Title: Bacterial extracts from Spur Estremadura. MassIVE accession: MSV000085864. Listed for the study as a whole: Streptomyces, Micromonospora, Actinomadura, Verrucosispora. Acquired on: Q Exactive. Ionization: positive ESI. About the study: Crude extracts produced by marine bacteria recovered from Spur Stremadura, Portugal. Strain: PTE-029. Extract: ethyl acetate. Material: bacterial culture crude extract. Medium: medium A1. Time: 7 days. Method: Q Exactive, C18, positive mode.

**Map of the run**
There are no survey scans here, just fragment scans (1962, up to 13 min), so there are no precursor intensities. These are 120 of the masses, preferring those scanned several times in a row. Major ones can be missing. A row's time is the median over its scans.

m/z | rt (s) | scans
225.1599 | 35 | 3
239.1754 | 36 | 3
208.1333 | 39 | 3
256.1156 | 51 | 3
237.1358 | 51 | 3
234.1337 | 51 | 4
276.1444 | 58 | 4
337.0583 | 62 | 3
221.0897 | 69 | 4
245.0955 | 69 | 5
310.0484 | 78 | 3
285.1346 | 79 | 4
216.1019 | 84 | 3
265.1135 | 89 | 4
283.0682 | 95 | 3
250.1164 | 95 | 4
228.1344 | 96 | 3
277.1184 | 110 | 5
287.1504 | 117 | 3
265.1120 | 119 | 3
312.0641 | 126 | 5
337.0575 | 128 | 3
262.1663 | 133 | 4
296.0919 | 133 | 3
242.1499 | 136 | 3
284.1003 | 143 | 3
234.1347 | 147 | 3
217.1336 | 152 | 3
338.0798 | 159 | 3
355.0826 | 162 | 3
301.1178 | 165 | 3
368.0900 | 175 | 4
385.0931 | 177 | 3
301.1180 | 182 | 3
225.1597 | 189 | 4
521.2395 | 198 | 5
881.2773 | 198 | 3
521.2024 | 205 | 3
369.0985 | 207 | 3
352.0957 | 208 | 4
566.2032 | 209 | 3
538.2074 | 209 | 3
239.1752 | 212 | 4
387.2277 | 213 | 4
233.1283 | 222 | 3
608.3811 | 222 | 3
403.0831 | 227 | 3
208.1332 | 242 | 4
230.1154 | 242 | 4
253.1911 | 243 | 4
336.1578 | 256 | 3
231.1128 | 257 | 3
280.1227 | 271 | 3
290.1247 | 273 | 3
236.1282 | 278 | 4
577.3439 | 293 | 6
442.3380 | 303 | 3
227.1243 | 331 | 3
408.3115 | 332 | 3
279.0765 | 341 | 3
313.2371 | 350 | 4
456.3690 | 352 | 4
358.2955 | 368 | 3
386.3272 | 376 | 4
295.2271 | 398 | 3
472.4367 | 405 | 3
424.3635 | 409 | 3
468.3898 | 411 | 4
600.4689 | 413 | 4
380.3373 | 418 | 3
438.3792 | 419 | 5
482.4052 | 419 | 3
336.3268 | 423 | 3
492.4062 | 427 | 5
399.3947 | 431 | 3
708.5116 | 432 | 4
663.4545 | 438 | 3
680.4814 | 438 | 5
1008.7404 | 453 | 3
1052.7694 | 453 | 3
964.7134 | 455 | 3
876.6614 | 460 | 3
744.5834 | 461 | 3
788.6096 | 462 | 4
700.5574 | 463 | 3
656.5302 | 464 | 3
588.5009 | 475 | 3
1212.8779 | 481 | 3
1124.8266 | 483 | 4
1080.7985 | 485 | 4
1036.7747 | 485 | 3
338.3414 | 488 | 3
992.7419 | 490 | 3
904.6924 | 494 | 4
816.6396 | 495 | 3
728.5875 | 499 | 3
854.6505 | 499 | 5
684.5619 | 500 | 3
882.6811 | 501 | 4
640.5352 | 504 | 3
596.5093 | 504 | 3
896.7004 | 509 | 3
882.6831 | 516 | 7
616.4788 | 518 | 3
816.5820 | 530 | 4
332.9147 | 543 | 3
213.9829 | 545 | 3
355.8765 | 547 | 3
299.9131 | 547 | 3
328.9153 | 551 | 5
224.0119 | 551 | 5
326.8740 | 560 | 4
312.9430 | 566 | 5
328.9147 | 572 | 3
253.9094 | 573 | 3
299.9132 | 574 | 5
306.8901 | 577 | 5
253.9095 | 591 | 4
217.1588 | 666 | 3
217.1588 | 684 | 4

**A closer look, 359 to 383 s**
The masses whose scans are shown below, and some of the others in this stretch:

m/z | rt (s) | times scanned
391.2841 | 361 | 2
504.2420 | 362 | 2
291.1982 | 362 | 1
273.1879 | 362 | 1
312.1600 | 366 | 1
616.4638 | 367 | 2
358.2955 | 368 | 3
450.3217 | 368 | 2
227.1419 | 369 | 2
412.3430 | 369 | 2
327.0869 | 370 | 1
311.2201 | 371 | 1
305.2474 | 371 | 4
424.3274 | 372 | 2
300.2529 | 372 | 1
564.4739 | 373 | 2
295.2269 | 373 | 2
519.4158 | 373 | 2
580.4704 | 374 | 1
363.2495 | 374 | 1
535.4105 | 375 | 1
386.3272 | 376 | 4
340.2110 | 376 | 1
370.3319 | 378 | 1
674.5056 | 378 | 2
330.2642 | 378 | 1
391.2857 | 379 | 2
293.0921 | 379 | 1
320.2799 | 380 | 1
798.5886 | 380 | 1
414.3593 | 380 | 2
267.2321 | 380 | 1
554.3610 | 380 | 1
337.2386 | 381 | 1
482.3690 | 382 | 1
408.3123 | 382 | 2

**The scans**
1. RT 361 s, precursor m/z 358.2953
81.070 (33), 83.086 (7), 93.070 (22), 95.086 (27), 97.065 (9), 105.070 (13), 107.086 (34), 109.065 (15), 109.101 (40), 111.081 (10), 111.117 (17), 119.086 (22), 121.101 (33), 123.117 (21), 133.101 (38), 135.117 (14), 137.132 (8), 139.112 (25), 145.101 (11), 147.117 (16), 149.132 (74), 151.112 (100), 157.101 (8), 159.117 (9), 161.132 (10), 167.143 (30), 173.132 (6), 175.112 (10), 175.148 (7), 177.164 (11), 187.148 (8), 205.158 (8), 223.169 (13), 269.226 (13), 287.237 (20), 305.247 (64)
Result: Composition C20H40NO4+; not identified further.
Peaks: 81.070 = C6H9+; 83.086 = C6H11+; 93.070 = C7H9+; 95.086 = C7H11+; 97.065 = C6H9O+; 105.070 = C8H9+; 107.086 = C8H11+; 109.065 = C7H9O+; 109.101 = C8H13+; 111.081 = C7H11O+; 111.117 = C8H15+; 119.086 = C9H11+; 121.101 = C9H13+; 123.117 = C9H15+; 133.101 = C10H13+; 135.117 = C10H15+; 137.132 = C10H17+; 139.112 = C9H15O+; 145.101 = C11H13+; 147.117 = C11H15+; 149.132 = C11H17+; 151.112 = C10H15O+; 157.101 = C12H13+; 159.117 = C12H15+; 161.132 = C12H17+; 167.143 = C11H19O+ (loss of C9H21NO3); 173.132 = C13H17+; 175.112 = C12H15O+; 175.148 = C13H19+; 177.164 = C13H21+; 187.148 = C14H19+; 269.226 = C20H29+; 287.237 = C20H31O+; 305.247 = C20H33O2+ (loss of 2 H2O + NH3)

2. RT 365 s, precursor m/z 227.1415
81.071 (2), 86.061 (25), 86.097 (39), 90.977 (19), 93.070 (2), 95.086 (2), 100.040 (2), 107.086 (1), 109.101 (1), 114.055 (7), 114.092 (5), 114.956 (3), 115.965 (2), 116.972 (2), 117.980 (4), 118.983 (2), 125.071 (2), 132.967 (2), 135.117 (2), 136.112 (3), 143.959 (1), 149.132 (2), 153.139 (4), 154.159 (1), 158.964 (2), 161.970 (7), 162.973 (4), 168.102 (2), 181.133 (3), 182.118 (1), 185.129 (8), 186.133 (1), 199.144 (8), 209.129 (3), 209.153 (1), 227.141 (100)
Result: Small ions: 149.132 C11H17+, 86.097 C5H12N+, 86.061 C4H8NO+, 81.071 C6H9+.

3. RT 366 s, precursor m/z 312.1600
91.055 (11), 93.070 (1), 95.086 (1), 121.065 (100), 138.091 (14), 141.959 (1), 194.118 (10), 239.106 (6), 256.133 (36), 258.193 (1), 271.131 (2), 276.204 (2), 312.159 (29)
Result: Composition C19H22NO3+; not identified further.
Peaks: 91.055 = C7H7+; 121.065 = C8H9O+ (loss of C11H13NO2); 138.091 = C8H12NO+ (loss of C11H10O2); 194.118 = C11H16NO2+ (loss of C8H6O); 239.106 = C16H15O2+ (loss of C3H7NO); 256.133 = C16H18NO2+ (loss of C3H4O); 312.159 = precursor

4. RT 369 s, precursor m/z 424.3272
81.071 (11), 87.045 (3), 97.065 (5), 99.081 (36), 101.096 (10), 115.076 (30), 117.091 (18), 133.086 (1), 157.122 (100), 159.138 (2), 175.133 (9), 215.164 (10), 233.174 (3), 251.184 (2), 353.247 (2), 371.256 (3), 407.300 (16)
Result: [M+NH4]+ of C21H42O7; best candidate, uncertain: C=CCOCC(C)OCC(C)OCC(C)OCC(C)OCC(C)OCC(C)O. Class: Organooxygen compounds.
Peaks: 81.071 = C6H9+; 97.065 = C6H9O+; 99.081 = C6H11O+; 101.096 = C6H13O+; 115.076 = C6H11O2+; 117.091 = C6H13O2+; 157.122 = C9H17O2+; 175.133 = C9H19O3+; 215.164 = C12H23O3+; 407.300 = C21H43O7+ (loss of NH3)
Possible structures for C21H42O7 [M+NH4]+ (probability): C=CCOCC(C)OCC(C)OCC(C)OCC(C)OCC(C)OCC(C)O (63%); none of these (37%)

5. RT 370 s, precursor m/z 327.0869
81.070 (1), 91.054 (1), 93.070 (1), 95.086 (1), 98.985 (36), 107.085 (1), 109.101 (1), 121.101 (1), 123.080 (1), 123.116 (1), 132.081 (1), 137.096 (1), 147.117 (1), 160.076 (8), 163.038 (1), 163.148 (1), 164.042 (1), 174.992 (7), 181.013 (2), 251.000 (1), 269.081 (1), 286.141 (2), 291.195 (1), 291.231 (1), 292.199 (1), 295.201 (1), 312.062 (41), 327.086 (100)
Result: Ion C18H15O6+, likely [M+H]+ of C18H14O6; structure open.

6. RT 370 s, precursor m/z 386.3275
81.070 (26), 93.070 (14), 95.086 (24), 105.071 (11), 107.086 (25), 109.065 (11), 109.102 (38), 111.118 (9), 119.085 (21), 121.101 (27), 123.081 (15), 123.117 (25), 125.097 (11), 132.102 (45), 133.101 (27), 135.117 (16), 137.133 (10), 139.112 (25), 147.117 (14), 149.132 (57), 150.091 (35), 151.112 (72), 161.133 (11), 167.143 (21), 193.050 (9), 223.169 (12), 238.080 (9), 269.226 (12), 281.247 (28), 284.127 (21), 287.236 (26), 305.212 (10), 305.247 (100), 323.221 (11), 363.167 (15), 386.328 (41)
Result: Best ion formula, uncertain: C22H44NO4+.
Peaks: 81.070 = C6H9+; 93.070 = C7H9+; 95.086 = C7H11+; 105.071 = C8H9+; 107.086 = C8H11+; 109.065 = C7H9O+; 109.102 = C8H13+; 111.118 = C8H15+; 119.085 = C9H11+; 121.101 = C9H13+; 123.081 = C8H11O+; 123.117 = C9H15+; 125.097 = C8H13O+; 133.101 = C10H13+; 135.117 = C10H15+; 137.133 = C10H17+; 139.112 = C9H15O+; 147.117 = C11H15+; 149.132 = C11H17+; 150.091 = C9H12NO+; 151.112 = C10H15O+; 161.133 = C12H17+; 167.143 = C11H19O+; 269.226 = C20H29+; 281.247 = C18H33O2+ (loss of C4H11NO2); 287.236 = C20H31O+; 305.247 = C20H33O2+; 386.328 = precursor

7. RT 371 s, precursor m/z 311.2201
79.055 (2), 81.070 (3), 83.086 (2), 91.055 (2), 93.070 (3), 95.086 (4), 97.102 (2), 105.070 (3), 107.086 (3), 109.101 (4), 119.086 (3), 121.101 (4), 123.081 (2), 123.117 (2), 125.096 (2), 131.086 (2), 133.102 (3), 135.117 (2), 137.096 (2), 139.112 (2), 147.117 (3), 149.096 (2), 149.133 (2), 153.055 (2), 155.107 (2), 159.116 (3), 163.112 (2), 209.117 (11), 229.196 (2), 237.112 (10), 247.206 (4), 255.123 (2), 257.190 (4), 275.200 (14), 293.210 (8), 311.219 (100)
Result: Losses from the precursor: H2O to 293.210. Small ions: 163.112 C11H15O+, 149.096 C10H13O+, 147.117 C11H15+, 139.112 C9H15O+, 135.117 C10H15+, 125.096 C8H13O+, 123.117 C9H15+, 123.081 C8H11O+, 121.101 C9H13+, 119.086 C9H11+, 109.101 C8H13+, 107.086 C8H11+, 105.070 C8H9+, 97.102 C7H13+, 95.086 C7H11+, 93.070 C7H9+, 91.055 C7H7+, 83.086 C6H11+, 81.070 C6H9+, 79.055 C6H7+.

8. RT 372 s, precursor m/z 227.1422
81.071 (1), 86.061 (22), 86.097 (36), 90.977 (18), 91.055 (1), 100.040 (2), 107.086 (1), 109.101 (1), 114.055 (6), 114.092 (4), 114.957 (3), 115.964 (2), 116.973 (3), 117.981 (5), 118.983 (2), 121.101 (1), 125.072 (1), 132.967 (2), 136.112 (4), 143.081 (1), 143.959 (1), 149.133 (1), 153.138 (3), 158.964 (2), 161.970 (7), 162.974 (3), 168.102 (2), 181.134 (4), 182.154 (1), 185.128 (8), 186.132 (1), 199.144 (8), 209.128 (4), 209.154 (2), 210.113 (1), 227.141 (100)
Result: No confident match or formula.

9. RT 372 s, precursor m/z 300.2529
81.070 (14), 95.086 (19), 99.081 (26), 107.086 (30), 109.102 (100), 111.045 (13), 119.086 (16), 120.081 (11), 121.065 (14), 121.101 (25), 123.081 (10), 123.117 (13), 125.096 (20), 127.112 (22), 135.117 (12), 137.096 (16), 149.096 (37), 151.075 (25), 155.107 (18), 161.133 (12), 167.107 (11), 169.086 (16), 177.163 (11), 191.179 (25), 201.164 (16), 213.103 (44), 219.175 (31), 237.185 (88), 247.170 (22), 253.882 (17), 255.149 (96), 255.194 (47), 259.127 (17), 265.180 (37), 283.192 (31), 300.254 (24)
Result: Composition C17H34NO3+; not identified further.
Peaks: 81.070 = C6H9+; 95.086 = C7H11+; 99.081 = C6H11O+; 107.086 = C8H11+; 109.102 = C8H13+ (loss of C9H21NO3); 111.045 = C6H7O2+; 119.086 = C9H11+; 121.065 = C8H9O+; 121.101 = C9H13+; 123.081 = C8H11O+; 123.117 = C9H15+ (loss of C8H19NO3); 125.096 = C8H13O+ (loss of C9H21NO2); 127.112 = C8H15O+ (loss of C9H19NO2); 135.117 = C10H15+; 137.096 = C9H13O+; 149.096 = C10H13O+; 151.075 = C9H11O2+; 155.107 = C9H15O2+ (loss of C8H19NO); 161.133 = C12H17+; 191.179 = C14H23+; 201.164 = C15H21+; 219.175 = C15H23O+; 237.185 = C15H25O2+; 300.254 = precursor

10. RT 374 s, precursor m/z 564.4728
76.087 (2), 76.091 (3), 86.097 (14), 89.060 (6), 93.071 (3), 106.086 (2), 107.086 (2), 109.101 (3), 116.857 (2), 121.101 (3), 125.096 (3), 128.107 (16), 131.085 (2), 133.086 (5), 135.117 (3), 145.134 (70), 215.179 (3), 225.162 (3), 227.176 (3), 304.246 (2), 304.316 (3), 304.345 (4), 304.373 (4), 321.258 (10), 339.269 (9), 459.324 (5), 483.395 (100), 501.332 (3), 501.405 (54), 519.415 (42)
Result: Ion C33H62N3O4+, likely [M+NH4]+ of C33H58N2O4; structure open.
Peaks: 86.097 = C5H12N+; 128.107 = C7H14NO+; 145.134 = C7H17N2O+; 483.395 = C31H51N2O2+; 501.405 = C31H53N2O3+; 519.415 = C31H55N2O4+ (loss of C2H7N)
Possible structures for C33H58N2O4 [M+NH4]+ (probability): CCCC(=O)NCCCCCNC(=O)CCC(C)C1CCC2C3CCC4CC(O)CCC4(C)C3CC(O)C12C (in silico) (15%); none of these (85%)

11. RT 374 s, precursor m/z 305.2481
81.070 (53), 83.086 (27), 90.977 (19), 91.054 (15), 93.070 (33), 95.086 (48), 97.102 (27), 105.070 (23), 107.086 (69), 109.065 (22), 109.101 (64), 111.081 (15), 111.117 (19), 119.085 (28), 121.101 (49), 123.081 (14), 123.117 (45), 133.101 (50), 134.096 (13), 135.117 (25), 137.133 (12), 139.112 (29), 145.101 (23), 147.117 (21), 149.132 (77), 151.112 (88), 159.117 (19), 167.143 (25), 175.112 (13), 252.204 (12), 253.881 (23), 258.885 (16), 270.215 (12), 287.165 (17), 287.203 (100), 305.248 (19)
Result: Composition C20H33O2+; not identified further.
Peaks: 81.070 = C6H9+; 83.086 = C6H11+; 91.054 = C7H7+; 93.070 = C7H9+; 95.086 = C7H11+; 97.102 = C7H13+; 105.070 = C8H9+; 107.086 = C8H11+ (loss of C12H22O2); 109.065 = C7H9O+ (loss of C13H24O); 109.101 = C8H13+ (loss of C12H20O2); 111.081 = C7H11O+ (loss of C13H22O); 111.117 = C8H15+ (loss of C12H18O2); 119.085 = C9H11+ (loss of C11H22O2); 121.101 = C9H13+ (loss of C11H20O2); 123.081 = C8H11O+ (loss of C12H22O); 123.117 = C9H15+ (loss of C11H18O2); 133.101 = C10H13+ (loss of C10H20O2); 135.117 = C10H15+ (loss of C10H18O2); 137.133 = C10H17+ (loss of C10H16O2); 139.112 = C9H15O+ (loss of C11H18O); 145.101 = C11H13+ (loss of C9H20O2); 147.117 = C11H15+ (loss of C9H18O2); 149.132 = C11H17+ (loss of C9H16O2); 151.112 = C10H15O+ (loss of C10H18O); 159.117 = C12H15+ (loss of C8H18O2); 167.143 = C11H19O+ (loss of C9H14O); 175.112 = C12H15O+ (loss of C8H18O); 305.248 = precursor

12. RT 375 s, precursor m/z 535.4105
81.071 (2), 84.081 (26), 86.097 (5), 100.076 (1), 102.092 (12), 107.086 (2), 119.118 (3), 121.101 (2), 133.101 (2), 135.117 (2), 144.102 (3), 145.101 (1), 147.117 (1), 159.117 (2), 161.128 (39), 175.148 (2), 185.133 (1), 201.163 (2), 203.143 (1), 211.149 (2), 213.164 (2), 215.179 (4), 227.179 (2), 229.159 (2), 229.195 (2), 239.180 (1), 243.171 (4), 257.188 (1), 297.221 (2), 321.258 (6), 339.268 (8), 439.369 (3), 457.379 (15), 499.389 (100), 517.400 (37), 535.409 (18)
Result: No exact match. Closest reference: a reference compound, CC(CCC(=O)OCC(C)(C)N)C1CCC2C3CCC4CC(O)CCC4(C)C3CC(O)C12C ([M+H]+ 464.3734), shifted by +71.0371 (+C3H5NO). Likely C31H54N2O5, observed as [M+H]+. The formula is firmer than the structure.
Peaks: 100.076 = C5H10NO+; 107.086 = C8H11+; 121.101 = C9H13+; 133.101 = C10H13+; 135.117 = C10H15+; 145.101 = C11H13+; 147.117 = C11H15+; 159.117 = C12H15+; 161.128 = C7H17N2O2+; 175.148 = C13H19+; 185.133 = C14H17+; 203.143 = C14H19O+; 211.149 = C16H19+; 213.164 = C16H21+; 215.179 = C16H23+; 227.179 = C17H23+; 229.159 = C16H21O+; 229.195 = C17H25+; 239.180 = C18H23+; 243.171 = C12H23N2O3+; 499.389 = C31H51N2O3+ (loss of 2 H2O); 517.400 = C31H53N2O4+ (loss of H2O); 535.409 = precursor

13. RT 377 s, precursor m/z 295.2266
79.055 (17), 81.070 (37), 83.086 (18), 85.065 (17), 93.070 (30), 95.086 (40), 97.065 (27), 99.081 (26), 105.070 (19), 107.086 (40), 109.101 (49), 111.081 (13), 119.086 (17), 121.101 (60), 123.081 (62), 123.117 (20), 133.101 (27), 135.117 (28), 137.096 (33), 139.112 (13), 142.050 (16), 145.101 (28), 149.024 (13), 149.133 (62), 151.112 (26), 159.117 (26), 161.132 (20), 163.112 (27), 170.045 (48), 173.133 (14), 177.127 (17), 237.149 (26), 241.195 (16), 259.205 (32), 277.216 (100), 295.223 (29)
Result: Composition C18H31O3+; not identified further.
Peaks: 79.055 = C6H7+; 81.070 = C6H9+; 83.086 = C6H11+; 85.065 = C5H9O+; 93.070 = C7H9+; 95.086 = C7H11+; 97.065 = C6H9O+ (loss of C12H22O2); 99.081 = C6H11O+ (loss of C12H20O2); 105.070 = C8H9+ (loss of C10H22O3); 107.086 = C8H11+ (loss of C10H20O3); 109.101 = C8H13+ (loss of C10H18O3); 111.081 = C7H11O+ (loss of C11H20O2); 119.086 = C9H11+ (loss of C9H20O3); 121.101 = C9H13+ (loss of C9H18O3); 123.081 = C8H11O+ (loss of C10H20O2); 123.117 = C9H15+ (loss of C9H16O3); 133.101 = C10H13+ (loss of C8H18O3); 135.117 = C10H15+ (loss of C8H16O3); 137.096 = C9H13O+ (loss of C9H18O2); 139.112 = C9H15O+ (loss of C9H16O2); 145.101 = C11H13+; 149.133 = C11H17+ (loss of C7H14O3); 151.112 = C10H15O+ (loss of C8H16O2); 159.117 = C12H15+; 161.132 = C12H17+ (loss of C6H14O3); 163.112 = C11H15O+ (loss of C7H16O2); 177.127 = C12H17O+ (loss of C6H14O2); 237.149 = C14H21O3+ (loss of C4H10); 241.195 = C18H25+ (loss of 3 H2O); 259.205 = C18H27O+ (loss of 2 H2O); 277.216 = C18H29O2+ (loss of H2O)

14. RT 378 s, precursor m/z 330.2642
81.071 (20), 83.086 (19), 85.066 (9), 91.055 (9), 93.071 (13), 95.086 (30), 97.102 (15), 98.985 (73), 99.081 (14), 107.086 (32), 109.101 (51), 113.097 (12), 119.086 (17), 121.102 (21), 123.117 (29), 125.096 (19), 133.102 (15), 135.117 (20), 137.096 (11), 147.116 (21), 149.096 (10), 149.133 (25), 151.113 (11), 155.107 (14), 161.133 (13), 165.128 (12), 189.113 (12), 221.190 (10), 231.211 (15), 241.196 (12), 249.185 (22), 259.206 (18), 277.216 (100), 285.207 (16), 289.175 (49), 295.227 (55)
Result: Ion C18H36NO4+, likely [M+NH4]+ of C18H32O4; structure open.
Peaks: 81.071 = C6H9+; 83.086 = C6H11+; 85.066 = C5H9O+; 91.055 = C7H7+; 93.071 = C7H9+; 95.086 = C7H11+; 97.102 = C7H13+; 99.081 = C6H11O+; 107.086 = C8H11+; 109.101 = C8H13+; 113.097 = C7H13O+; 119.086 = C9H11+; 121.102 = C9H13+; 123.117 = C9H15+; 125.096 = C8H13O+; 133.102 = C10H13+; 135.117 = C10H15+; 137.096 = C9H13O+; 147.116 = C11H15+; 149.096 = C10H13O+; 149.133 = C11H17+; 151.113 = C10H15O+; 155.107 = C9H15O2+ (loss of C9H21NO2); 161.133 = C12H17+; 165.128 = C11H17O+; 189.113 = C9H17O4+ (loss of C9H19N); 221.190 = C15H25O+; 231.211 = C17H27+; 241.196 = C18H25+; 249.185 = C16H25O2+; 259.206 = C18H27O+; 277.216 = C18H29O2+ (loss of 2 H2O + NH3); 285.207 = C16H29O4+ (loss of C2H7N); 295.227 = C18H31O3+ (loss of H2O + NH3)

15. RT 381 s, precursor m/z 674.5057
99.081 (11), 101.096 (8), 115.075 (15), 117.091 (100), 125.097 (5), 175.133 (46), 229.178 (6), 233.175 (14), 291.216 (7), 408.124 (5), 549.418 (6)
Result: Likely PPG (11), CC(O)COC(C)COC(C)COC(C)COC(C)COC(C)COC(C)COC(C)COC(C)COC(C)COC(C)CO (C33H68O12, [M+NH4]+). Class: Organooxygen compounds.
Peaks: 99.081 = C6H11O+; 101.096 = C6H13O+; 115.075 = C6H11O2+; 117.091 = C6H13O2+; 125.097 = C8H13O+; 175.133 = C9H19O3+; 233.175 = C12H25O4+; 291.216 = C15H31O5+
Possible structures for C33H68O12 [M+NH4]+ (probability): PPG (11), CC(O)COC(C)COC(C)COC(C)COC(C)COC(C)COC(C)COC(C)COC(C)COC(C)COC(C)CO (70%); none of these (30%)

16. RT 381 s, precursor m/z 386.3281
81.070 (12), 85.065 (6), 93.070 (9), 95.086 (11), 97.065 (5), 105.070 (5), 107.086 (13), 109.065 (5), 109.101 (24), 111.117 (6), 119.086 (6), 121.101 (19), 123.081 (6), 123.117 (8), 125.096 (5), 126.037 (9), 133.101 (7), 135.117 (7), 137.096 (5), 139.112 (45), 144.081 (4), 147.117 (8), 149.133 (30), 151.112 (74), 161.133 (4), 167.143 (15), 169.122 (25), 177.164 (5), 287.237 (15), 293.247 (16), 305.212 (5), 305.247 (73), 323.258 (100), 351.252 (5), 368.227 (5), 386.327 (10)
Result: Best ion formula, uncertain: C22H44NO4+.
Peaks: 81.070 = C6H9+; 85.065 = C5H9O+; 93.070 = C7H9+; 95.086 = C7H11+; 97.065 = C6H9O+; 105.070 = C8H9+; 107.086 = C8H11+; 109.065 = C7H9O+; 109.101 = C8H13+; 111.117 = C8H15+; 119.086 = C9H11+; 121.101 = C9H13+; 123.081 = C8H11O+; 123.117 = C9H15+; 125.096 = C8H13O+; 133.101 = C10H13+; 135.117 = C10H15+; 137.096 = C9H13O+; 139.112 = C9H15O+; 147.117 = C11H15+; 149.133 = C11H17+; 151.112 = C10H15O+; 161.133 = C12H17+; 167.143 = C11H19O+; 169.122 = C10H17O2+; 177.164 = C13H21+; 287.237 = C20H31O+; 293.247 = C19H33O2+; 305.247 = C20H33O2+; 323.258 = C20H35O3+; 386.327 = precursor

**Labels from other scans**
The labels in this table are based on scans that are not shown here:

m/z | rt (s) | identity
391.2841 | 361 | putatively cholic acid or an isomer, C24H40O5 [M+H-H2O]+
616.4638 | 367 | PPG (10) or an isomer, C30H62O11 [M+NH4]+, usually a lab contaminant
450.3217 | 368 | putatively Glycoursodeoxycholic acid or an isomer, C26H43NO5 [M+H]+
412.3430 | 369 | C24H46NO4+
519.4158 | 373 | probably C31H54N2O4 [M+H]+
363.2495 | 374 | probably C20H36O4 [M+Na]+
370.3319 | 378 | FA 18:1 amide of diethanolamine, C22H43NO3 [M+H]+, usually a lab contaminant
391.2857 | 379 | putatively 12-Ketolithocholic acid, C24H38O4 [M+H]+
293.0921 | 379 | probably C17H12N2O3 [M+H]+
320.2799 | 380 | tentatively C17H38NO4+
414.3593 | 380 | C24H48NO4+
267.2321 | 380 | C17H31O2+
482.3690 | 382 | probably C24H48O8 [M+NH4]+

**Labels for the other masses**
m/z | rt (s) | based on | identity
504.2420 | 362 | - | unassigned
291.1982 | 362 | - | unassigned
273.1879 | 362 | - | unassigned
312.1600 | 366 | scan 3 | C19H22NO3+
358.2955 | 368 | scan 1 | C20H40NO4+
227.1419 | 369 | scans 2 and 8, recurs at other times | unassigned (perhaps background, or a peak's tail)
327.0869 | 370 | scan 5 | probably C18H14O6 [M+H]+
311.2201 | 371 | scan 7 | unassigned
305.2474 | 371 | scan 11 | C20H33O2+
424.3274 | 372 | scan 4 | tentatively C=CCOCC(C)OCC(C)OCC(C)OCC(C)OCC(C)OCC(C)O, C21H42O7 [M+NH4]+, usually a lab contaminant
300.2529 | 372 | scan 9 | C17H34NO3+
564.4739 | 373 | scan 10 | probably C33H58N2O4 [M+NH4]+
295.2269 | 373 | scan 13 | C18H31O3+
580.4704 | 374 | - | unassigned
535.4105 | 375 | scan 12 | probably C31H54N2O5 [M+H]+
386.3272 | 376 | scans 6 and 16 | tentatively C22H44NO4+
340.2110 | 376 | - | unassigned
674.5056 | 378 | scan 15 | likely PPG (11), C33H68O12 [M+NH4]+, usually a lab contaminant
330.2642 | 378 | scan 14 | probably C18H32O4 [M+NH4]+
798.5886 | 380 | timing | probably [2M+NH4]+ of the molecule that gives 391.2857 (putatively 12-Ketolithocholic acid)
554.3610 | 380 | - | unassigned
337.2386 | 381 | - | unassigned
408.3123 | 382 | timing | probably [M+NH4]+ of the molecule that gives 391.2857 (putatively 12-Ketolithocholic acid)

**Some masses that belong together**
- At 379 s, 3 masses probably come from one molecule, putatively 12-Ketolithocholic acid (C24H38O4): 391.2857 [M+H]+, 408.3123 [M+NH4]+ and 798.5886 [2M+NH4]+.